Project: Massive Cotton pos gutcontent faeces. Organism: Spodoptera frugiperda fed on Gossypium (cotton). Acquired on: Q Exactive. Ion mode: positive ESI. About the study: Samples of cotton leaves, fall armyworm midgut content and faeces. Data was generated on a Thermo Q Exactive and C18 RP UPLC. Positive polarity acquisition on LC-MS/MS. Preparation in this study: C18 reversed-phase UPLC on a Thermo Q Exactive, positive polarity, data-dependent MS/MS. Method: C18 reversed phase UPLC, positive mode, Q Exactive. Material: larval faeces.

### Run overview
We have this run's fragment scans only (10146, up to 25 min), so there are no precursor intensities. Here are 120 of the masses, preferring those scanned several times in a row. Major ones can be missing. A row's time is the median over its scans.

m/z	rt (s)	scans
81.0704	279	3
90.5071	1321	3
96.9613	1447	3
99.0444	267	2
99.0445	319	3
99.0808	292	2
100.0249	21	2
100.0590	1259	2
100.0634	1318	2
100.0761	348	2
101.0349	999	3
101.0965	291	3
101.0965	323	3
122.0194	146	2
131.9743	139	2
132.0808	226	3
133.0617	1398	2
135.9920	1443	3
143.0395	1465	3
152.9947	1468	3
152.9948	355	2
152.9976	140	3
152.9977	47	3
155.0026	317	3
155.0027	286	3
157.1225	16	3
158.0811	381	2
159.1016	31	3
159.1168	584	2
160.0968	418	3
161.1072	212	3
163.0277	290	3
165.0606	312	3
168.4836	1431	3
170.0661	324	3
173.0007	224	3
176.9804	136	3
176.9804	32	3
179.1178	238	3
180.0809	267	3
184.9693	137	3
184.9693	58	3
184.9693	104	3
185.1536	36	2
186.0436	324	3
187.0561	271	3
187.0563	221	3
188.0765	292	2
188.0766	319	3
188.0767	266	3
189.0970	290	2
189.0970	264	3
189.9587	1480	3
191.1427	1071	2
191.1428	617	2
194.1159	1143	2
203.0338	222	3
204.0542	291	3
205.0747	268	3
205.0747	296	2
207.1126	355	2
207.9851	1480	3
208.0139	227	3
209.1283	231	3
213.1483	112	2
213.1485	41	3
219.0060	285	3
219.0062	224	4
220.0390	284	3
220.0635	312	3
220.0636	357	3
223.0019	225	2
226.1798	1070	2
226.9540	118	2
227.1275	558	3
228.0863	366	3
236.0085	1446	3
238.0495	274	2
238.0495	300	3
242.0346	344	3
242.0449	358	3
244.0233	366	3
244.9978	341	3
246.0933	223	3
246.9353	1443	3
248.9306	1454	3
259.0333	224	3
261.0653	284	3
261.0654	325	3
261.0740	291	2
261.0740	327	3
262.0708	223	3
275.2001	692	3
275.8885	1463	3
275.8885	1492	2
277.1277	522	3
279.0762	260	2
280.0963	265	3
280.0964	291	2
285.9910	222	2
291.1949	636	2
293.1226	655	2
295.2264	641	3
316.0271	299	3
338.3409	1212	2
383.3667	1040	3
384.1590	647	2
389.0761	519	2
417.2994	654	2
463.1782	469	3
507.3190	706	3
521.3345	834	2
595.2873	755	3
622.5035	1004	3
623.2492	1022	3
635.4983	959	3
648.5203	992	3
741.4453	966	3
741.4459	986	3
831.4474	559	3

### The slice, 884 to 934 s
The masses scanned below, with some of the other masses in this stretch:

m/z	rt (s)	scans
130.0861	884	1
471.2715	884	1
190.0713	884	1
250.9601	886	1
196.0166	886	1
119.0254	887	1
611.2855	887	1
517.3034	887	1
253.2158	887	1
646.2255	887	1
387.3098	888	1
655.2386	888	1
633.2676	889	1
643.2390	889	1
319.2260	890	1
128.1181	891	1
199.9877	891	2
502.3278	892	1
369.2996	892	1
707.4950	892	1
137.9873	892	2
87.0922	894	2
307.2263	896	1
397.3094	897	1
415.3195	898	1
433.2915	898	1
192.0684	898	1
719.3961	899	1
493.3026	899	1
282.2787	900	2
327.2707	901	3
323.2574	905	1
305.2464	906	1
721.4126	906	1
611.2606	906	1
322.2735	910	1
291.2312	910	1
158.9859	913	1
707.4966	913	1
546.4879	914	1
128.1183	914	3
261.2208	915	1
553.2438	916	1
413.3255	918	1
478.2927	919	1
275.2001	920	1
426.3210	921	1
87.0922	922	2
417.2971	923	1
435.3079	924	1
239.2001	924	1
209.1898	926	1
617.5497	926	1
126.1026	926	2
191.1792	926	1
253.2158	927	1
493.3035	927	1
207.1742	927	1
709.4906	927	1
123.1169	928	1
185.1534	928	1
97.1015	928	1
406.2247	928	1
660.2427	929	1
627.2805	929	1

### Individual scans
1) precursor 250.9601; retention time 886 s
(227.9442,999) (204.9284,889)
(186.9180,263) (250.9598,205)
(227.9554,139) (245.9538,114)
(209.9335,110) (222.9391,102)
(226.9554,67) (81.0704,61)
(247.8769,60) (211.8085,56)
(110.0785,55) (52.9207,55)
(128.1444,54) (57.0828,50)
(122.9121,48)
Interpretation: Likely inorganic or metal-containing ion.

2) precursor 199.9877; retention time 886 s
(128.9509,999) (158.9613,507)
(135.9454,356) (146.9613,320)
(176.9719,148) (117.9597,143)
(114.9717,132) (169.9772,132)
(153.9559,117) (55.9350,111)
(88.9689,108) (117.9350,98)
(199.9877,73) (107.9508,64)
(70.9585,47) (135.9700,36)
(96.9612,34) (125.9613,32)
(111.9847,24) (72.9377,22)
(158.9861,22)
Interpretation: Likely inorganic or metal-containing ion.

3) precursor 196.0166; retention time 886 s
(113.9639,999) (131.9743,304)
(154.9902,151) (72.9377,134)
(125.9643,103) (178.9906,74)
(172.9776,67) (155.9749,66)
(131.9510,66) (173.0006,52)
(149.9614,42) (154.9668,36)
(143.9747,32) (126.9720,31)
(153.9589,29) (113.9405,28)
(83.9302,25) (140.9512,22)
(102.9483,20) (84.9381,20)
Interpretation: Likely inorganic or metal-containing ion.

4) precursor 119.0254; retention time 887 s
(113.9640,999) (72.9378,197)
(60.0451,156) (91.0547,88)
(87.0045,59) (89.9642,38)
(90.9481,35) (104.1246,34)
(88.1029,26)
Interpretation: Likely inorganic or metal-containing ion.

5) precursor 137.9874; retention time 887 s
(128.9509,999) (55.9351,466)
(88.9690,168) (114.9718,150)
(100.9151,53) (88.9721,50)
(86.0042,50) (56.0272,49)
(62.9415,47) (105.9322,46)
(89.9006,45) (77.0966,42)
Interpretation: Likely inorganic or metal-containing ion.

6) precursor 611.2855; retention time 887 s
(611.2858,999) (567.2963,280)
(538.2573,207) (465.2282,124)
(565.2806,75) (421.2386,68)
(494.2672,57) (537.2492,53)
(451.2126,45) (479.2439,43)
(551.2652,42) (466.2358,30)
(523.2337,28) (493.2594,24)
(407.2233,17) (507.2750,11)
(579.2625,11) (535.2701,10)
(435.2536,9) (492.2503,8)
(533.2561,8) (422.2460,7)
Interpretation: C35H39N4O6+; most likely C35H38N4O6 as [M+H]+. No structure assigned.
Peaks: 466.2358 = C26H32N3O5+; 523.2337 = C31H31N4O4+ (C4H8O2 lost); 537.2492 = C32H33N4O4+ (C3H6O2 lost); 538.2573 = C32H34N4O4+•; 551.2652 = C33H35N4O4+ (C2H4O2 lost); 565.2806 = C34H37N4O4+ (CH2O2 lost); 567.2963 = C34H39N4O4+ (CO2 lost); 611.2858 = precursor
Chance of each structure for C35H38N4O6 [M+H]+: CCC1=C(C)C2=NC1=CC1=NC(=C(CC(=O)OC)C3=NC(=CC4=NC(=C2)C(CC)=C4C)C(C)C3CCC(=O)O)C(C(=O)O)=C1C (in silico) 0.06; CCC1c2cc3[nH]c4c(c3C)C(=O)C(C(=O)O)c4c3nc(cc4[nH]c(cc(n2)C1C)c(C(C)=O)c4C)C(C)C3CCC(=O)OC 0.06; not listed 0.88

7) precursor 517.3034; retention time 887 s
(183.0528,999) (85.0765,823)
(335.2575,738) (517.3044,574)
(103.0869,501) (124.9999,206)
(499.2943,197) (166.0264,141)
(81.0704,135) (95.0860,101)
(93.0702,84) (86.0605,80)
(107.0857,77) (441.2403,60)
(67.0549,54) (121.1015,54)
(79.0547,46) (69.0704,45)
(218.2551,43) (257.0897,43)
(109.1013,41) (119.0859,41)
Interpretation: Tentative composition C25H46N2O7P+.
Peaks: 67.0549 = C5H7+; 69.0704 = C5H9+; 79.0547 = C6H7+; 81.0704 = C6H9+; 85.0765 = C4H9N2+; 86.0605 = C4H8NO+; 93.0702 = C7H9+; 95.0860 = C7H11+; 103.0869 = C4H11N2O+; 107.0857 = C8H11+; 109.1013 = C8H13+; 119.0859 = C9H11+; 121.1015 = C9H13+; 124.9999 = C2H6O4P+; 166.0264 = C4H9NO4P+; 183.0528 = C4H12N2O4P+; 257.0897 = C7H18N2O6P+; 441.2403 = C23H38O6P+ (C2H8N2O lost); 499.2943 = C25H44N2O6P+ (H2O lost); 517.3044 = precursor

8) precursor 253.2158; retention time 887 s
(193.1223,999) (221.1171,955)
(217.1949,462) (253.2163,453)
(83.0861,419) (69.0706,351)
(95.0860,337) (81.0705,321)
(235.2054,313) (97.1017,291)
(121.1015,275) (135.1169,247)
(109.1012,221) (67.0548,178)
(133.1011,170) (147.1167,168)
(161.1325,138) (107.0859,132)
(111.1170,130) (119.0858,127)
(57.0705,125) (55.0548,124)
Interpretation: Ion formula C16H29O2+; adduct and structure open.
Peaks: 55.0548 = C4H7+; 57.0705 = C4H9+; 67.0548 = C5H7+; 69.0706 = C5H9+; 81.0705 = C6H9+; 83.0861 = C6H11+; 95.0860 = C7H11+; 97.1017 = C7H13+; 107.0859 = C8H11+; 109.1012 = C8H13+; 111.1170 = C8H15+; 119.0858 = C9H11+; 121.1015 = C9H13+; 133.1011 = C10H13+; 135.1169 = C10H15+; 217.1949 = C16H25+ (2 H2O lost); 235.2054 = C16H27O+ (H2O lost); 253.2163 = precursor

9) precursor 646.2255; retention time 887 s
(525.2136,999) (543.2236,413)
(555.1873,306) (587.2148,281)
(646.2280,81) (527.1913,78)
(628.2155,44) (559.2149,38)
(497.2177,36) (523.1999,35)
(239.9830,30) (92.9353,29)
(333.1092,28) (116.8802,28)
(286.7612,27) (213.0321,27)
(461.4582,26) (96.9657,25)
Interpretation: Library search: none. Formula: undetermined.

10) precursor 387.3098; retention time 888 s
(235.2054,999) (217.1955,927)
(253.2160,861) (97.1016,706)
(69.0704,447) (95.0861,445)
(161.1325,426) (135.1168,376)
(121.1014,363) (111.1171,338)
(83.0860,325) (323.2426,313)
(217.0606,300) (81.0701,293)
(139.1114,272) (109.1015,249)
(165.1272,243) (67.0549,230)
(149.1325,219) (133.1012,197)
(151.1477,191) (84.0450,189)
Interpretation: Tentative composition C22H43O5+. This ion alone may not settle the call.
Peaks: 67.0549 = C5H7+; 69.0704 = C5H9+; 81.0701 = C6H9+; 83.0860 = C6H11+; 95.0861 = C7H11+; 97.1016 = C7H13+; 109.1015 = C8H13+; 111.1171 = C8H15+; 121.1014 = C9H13+; 133.1012 = C10H13+; 135.1168 = C10H15+; 139.1114 = C9H15O+; 149.1325 = C11H17+; 151.1477 = C11H19+; 161.1325 = C12H17+; 165.1272 = C11H17O+; 253.2160 = C16H29O2+

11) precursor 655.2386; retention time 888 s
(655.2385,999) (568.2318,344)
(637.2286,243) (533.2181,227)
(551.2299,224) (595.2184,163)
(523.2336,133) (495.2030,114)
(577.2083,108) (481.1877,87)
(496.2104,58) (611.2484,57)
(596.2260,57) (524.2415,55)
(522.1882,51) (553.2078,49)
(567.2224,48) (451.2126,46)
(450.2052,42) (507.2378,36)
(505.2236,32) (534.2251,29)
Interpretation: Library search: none. Candidate ion formulas, none certain: C34H39O13+, score 0.85; C35H35N4O9+, score 0.09. Top candidate: [M+H]+ of C34H38O13. Assuming C34H39O13+: fragments: 637.2286 C34H37O12+, 611.2484 C33H39O11+, 595.2184 C32H35O11+, 577.2083 C32H33O10+, 567.2224 C31H35O10+, 553.2078 C30H33O10+, 551.2299 C31H35O9+, 533.2181 C31H33O8+, 523.2336 C30H35O8+, 507.2378 C30H35O7+, 505.2236 C30H33O7+, 495.2030 C28H31O8+, 481.1877 C27H29O8+, 451.2126 C27H31O6+. Precursor loses C2H4O2 to 595.2184.

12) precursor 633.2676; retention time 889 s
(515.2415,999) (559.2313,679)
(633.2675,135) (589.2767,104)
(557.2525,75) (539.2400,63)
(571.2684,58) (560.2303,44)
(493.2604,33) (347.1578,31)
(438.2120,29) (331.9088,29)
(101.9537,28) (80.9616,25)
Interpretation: Appears at about the same time as scan 6, and together they fit one molecule, C35H38N4O6, as [M+H]+ there and [M+Na]+ here. So this ion is probably C35H38N4NaO6+.

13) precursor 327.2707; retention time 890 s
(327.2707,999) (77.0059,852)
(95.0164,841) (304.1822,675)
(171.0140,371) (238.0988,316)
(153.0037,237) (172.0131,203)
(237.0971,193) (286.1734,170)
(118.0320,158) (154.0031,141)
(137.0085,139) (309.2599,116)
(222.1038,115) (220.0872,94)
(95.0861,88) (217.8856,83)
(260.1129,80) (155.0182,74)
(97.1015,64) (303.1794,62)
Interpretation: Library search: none. Formula: undetermined. Fragments with one fitting formula: 97.1015 C7H13+, 95.0861 C7H11+.

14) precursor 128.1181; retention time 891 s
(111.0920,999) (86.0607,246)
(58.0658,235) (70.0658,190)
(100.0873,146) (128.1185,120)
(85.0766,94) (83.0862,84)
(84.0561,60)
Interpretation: Ion formula C6H14N3+; adduct and structure open.
Peaks: 58.0658 = C3H8N+ (C3H6N2 lost); 70.0658 = C4H8N+ (C2H6N2 lost); 84.0561 = C3H6N3+ (C3H8 lost); 85.0766 = C4H9N2+ (C2H5N lost); 100.0873 = C4H10N3+ (C2H4 lost); 111.0920 = C6H11N2+ (NH3 lost); 128.1185 = precursor
Chance of each structure for C6H13N3 [M+H]+: 3-(3-aminopropylamino)propanenitrile, N#CCCNCCCN 0.10; (2-methyl-1,4,5,6-tetrahydropyrimidin-6-yl)methanamine, CC1=NCCC(CN)N1 0.06; not listed 0.84

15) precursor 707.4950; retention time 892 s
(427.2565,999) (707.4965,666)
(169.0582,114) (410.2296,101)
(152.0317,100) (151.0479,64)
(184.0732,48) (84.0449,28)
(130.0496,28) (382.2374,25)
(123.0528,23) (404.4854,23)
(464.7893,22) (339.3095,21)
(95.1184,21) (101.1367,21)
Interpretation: C41H68N2NaO6+; most likely C41H68N2O6 as [M+Na]+. No structure assigned.
Peaks: 151.0479 = C5H8N2NaO2+; 152.0317 = C5H7NNaO3+; 169.0582 = C5H10N2NaO3+; 427.2565 = C23H36N2NaO4+; 707.4965 = precursor
Chance of each structure for C41H68N2O6 [M+Na]+: CCCCCC=CCC=CCCCCCCCC(=O)OC(C)C=CCC=CCC=CCCCCCCCC(=O)NC(CCC(N)=O)C(=O)O 0.16; CCC=CCC=CCC=CC(CCCCCCC(=O)NC(CCC(N)=O)C(=O)O)OC(=O)CCCCCCCC=CCC=CCCCCC (in silico) 0.09; not listed 0.75

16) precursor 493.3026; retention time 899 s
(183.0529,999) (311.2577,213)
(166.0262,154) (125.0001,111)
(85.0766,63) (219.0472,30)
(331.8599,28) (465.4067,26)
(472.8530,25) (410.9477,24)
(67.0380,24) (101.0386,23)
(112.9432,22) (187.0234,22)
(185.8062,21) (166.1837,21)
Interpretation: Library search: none. Candidate ion formulas, none certain: C23H46N2O7P+, score 0.21. Fragments with one fitting formula: 85.0766 C4H9N2+.

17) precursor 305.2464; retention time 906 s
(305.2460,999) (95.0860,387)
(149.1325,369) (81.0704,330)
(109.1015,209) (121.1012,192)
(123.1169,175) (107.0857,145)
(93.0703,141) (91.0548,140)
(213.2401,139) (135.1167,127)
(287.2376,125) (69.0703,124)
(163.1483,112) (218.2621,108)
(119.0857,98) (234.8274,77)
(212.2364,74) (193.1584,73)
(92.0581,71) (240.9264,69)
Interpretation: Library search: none. Candidate ion formulas, none certain: C20H33O2+, score 0.86. Assuming C20H33O2+: assigned product ions: 287.2376 C20H31O+, 193.1584 C13H21O+, 163.1483 C12H19+, 149.1325 C11H17+, 135.1167 C10H15+, 123.1169 C9H15+, 121.1012 C9H13+, 119.0857 C9H11+, 109.1015 C8H13+, 107.0857 C8H11+, 95.0860 C7H11+, 93.0703 C7H9+, 91.0548 C7H7+, 81.0704 C6H9+, 69.0703 C5H9+. Precursor loses H2O to 287.2376.

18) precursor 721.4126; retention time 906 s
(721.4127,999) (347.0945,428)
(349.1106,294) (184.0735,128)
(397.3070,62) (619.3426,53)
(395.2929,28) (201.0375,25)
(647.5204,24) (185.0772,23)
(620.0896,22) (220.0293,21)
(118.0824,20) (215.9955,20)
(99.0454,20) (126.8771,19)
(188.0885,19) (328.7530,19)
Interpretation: Tentative composition C37H62NaO12+.
Peaks: 201.0375 = C6H10NaO6+; 347.0945 = C12H20NaO10+; 349.1106 = C12H22NaO10+; 395.2929 = C25H40NaO2+; 721.4127 = precursor

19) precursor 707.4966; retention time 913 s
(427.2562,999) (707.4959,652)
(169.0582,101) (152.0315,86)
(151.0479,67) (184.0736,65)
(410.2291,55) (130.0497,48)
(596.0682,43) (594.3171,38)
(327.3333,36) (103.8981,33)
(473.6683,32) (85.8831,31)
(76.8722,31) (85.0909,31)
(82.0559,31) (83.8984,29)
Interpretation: C41H68N2NaO6+; most likely C41H68N2O6 as [M+Na]+. No structure assigned.
Peaks: 130.0497 = C5H8NO3+; 151.0479 = C5H8N2NaO2+; 152.0315 = C5H7NNaO3+; 169.0582 = C5H10N2NaO3+; 427.2562 = C23H36N2NaO4+; 707.4959 = precursor
Chance of each structure for C41H68N2O6 [M+Na]+: CCCCCC=CCC=CCCCCCCCC(=O)OC(C)C=CCC=CCC=CCCCCCCCC(=O)NC(CCC(N)=O)C(=O)O 0.16; CCC=CCC=CCC=CC(CCCCCCC(=O)NC(CCC(N)=O)C(=O)O)OC(=O)CCCCCCCC=CCC=CCCCCC (in silico) 0.09; not listed 0.75

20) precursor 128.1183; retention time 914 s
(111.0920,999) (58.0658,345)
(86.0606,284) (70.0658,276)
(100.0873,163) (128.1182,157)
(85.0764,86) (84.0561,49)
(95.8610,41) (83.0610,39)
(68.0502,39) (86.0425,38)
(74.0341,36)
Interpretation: Ion formula C6H14N3+; adduct and structure open.
Peaks: 58.0658 = C3H8N+ (C3H6N2 lost); 70.0658 = C4H8N+ (C2H6N2 lost); 84.0561 = C3H6N3+ (C3H8 lost); 85.0764 = C4H9N2+ (C2H5N lost); 100.0873 = C4H10N3+ (C2H4 lost); 111.0920 = C6H11N2+ (NH3 lost); 128.1182 = precursor
Chance of each structure for C6H13N3 [M+H]+: 3-(3-aminopropylamino)propanenitrile, N#CCCNCCCN 0.10; (2-methyl-1,4,5,6-tetrahydropyrimidin-6-yl)methanamine, CC1=NCCC(CN)N1 0.06; not listed 0.84

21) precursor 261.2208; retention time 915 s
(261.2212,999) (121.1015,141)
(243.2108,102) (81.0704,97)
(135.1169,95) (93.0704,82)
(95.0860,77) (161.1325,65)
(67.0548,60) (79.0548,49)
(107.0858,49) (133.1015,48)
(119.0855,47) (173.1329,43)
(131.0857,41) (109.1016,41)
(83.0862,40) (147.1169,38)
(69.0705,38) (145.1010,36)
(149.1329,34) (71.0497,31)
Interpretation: Ion formula C18H29O+; adduct and structure open.
Peaks: 67.0548 = C5H7+; 69.0705 = C5H9+; 71.0497 = C4H7O+; 79.0548 = C6H7+; 81.0704 = C6H9+; 83.0862 = C6H11+; 93.0704 = C7H9+; 95.0860 = C7H11+; 107.0858 = C8H11+; 109.1016 = C8H13+; 119.0855 = C9H11+; 121.1015 = C9H13+; 131.0857 = C10H11+; 133.1015 = C10H13+; 135.1169 = C10H15+; 145.1010 = C11H13+; 147.1169 = C11H15+; 149.1329 = C11H17+; 161.1325 = C12H17+; 173.1329 = C13H17+ (C5H12O lost); 243.2108 = C18H27+ (H2O lost); 261.2212 = precursor

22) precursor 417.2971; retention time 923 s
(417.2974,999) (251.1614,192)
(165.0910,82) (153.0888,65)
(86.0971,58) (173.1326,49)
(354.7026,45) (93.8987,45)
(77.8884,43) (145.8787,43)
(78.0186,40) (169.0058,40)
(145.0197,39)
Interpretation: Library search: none. Formula: undetermined. Fragments with one fitting formula: 173.1326 C13H17+, 86.0971 C5H12N+. Often a marker: 86.0971 (leucine or isoleucine immonium); isomers are possible.

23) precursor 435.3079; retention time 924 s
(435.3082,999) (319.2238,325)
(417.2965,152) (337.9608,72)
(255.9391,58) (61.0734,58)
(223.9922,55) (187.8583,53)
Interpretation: Tentative composition C24H44NaO5+. This ion alone may not settle the call.

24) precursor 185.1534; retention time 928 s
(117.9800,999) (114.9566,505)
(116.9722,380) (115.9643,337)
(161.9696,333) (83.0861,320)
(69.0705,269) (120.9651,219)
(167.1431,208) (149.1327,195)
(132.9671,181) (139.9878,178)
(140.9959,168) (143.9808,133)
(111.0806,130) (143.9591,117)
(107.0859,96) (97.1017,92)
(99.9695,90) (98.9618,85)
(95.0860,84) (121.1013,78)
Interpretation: C11H21O2+; most likely C11H20O2 as [M+H]+. No structure assigned. Much of the strong signal is not assigned to this ion.

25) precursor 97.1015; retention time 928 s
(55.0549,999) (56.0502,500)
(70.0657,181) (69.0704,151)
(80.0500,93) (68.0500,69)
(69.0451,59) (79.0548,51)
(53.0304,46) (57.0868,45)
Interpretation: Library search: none. Formula: undetermined. Precursor loses C2H4 to 69.0704, C3H6 to 55.0549. Fragments with one fitting formula: 69.0704 C5H9+, 55.0549 C4H7+.

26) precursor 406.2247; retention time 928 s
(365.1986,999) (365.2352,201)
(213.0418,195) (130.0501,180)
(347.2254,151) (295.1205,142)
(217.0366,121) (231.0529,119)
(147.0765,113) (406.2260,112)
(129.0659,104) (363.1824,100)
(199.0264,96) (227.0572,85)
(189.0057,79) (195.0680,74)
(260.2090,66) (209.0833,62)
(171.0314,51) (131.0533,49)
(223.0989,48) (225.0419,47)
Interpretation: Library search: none. Formula: undetermined. Fragments with one fitting formula: 147.0765 C5H11N2O3+, 130.0501 C5H8NO3+, 129.0659 C5H9N2O2+.

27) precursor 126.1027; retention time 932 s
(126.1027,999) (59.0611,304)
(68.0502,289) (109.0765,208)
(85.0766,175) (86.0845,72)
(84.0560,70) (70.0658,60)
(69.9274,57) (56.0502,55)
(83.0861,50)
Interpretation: Ion formula C6H12N3+; adduct and structure open.
Peaks: 56.0502 = C3H6N+ (C3H6N2 lost); 59.0611 = C2H7N2+ (C4H5N lost); 68.0502 = C4H6N+ (C2H6N2 lost); 70.0658 = C4H8N+ (C2H4N2 lost); 84.0560 = C3H6N3+ (C3H6 lost); 85.0766 = C4H9N2+ (C2H3N lost); 109.0765 = C6H9N2+ (NH3 lost); 126.1027 = precursor

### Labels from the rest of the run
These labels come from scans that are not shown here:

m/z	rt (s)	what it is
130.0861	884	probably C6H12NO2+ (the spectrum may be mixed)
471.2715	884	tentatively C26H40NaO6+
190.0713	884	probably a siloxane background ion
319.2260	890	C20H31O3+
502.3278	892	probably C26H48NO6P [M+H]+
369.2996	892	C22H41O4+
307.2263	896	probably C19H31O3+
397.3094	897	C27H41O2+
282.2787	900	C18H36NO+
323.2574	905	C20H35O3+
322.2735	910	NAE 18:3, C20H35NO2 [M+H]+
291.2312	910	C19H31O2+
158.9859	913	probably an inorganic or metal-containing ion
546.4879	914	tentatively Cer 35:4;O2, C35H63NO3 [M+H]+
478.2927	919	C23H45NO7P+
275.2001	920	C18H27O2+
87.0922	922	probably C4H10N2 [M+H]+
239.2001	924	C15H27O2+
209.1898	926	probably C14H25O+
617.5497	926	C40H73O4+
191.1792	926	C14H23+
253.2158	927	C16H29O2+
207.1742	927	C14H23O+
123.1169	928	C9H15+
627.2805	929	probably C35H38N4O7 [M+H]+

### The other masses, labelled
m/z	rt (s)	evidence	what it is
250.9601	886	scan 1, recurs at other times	probably an inorganic or metal-containing ion (perhaps background, or a peak's tail)
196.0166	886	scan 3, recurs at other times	probably an inorganic or metal-containing ion (perhaps background, or a peak's tail)
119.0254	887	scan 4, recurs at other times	probably an inorganic or metal-containing ion (perhaps background, or a peak's tail)
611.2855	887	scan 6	probably C35H38N4O6 [M+H]+
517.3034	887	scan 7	tentatively C25H46N2O7P+
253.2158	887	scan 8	C16H29O2+
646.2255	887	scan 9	unknown
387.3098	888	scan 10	tentatively C22H43O5+
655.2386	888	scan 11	unknown
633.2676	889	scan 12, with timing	probably [M+Na]+ of the molecule that gives 611.2855 (C35H38N4O6)
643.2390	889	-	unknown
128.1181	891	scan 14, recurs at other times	C6H14N3+ (perhaps background, or a peak's tail)
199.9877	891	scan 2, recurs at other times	probably an inorganic or metal-containing ion (perhaps background, or a peak's tail)
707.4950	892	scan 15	probably C41H68N2O6 [M+Na]+
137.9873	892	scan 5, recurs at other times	probably an inorganic or metal-containing ion (perhaps background, or a peak's tail)
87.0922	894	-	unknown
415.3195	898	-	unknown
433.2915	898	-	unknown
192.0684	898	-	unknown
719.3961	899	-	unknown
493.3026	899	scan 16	unknown
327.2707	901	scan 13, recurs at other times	unknown (perhaps background, or a peak's tail)
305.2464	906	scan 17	unknown
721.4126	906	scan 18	tentatively C37H62NaO12+
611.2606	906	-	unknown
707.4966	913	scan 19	probably C41H68N2O6 [M+Na]+
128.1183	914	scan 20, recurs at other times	C6H14N3+ (perhaps background, or a peak's tail)
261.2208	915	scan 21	C18H29O+
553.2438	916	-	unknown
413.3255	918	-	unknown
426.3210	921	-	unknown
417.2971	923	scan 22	unknown
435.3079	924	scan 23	tentatively C24H44NaO5+
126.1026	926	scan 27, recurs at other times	C6H12N3+ (perhaps background, or a peak's tail)
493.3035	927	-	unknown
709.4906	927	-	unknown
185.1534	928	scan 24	probably C11H20O2 [M+H]+ (the spectrum may be mixed)
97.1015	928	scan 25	unknown
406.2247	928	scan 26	unknown
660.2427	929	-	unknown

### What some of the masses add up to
- At 887 s, 2 masses probably come from one molecule, C35H38N4O6: 611.2855 [M+H]+ and 633.2676 [M+Na]+.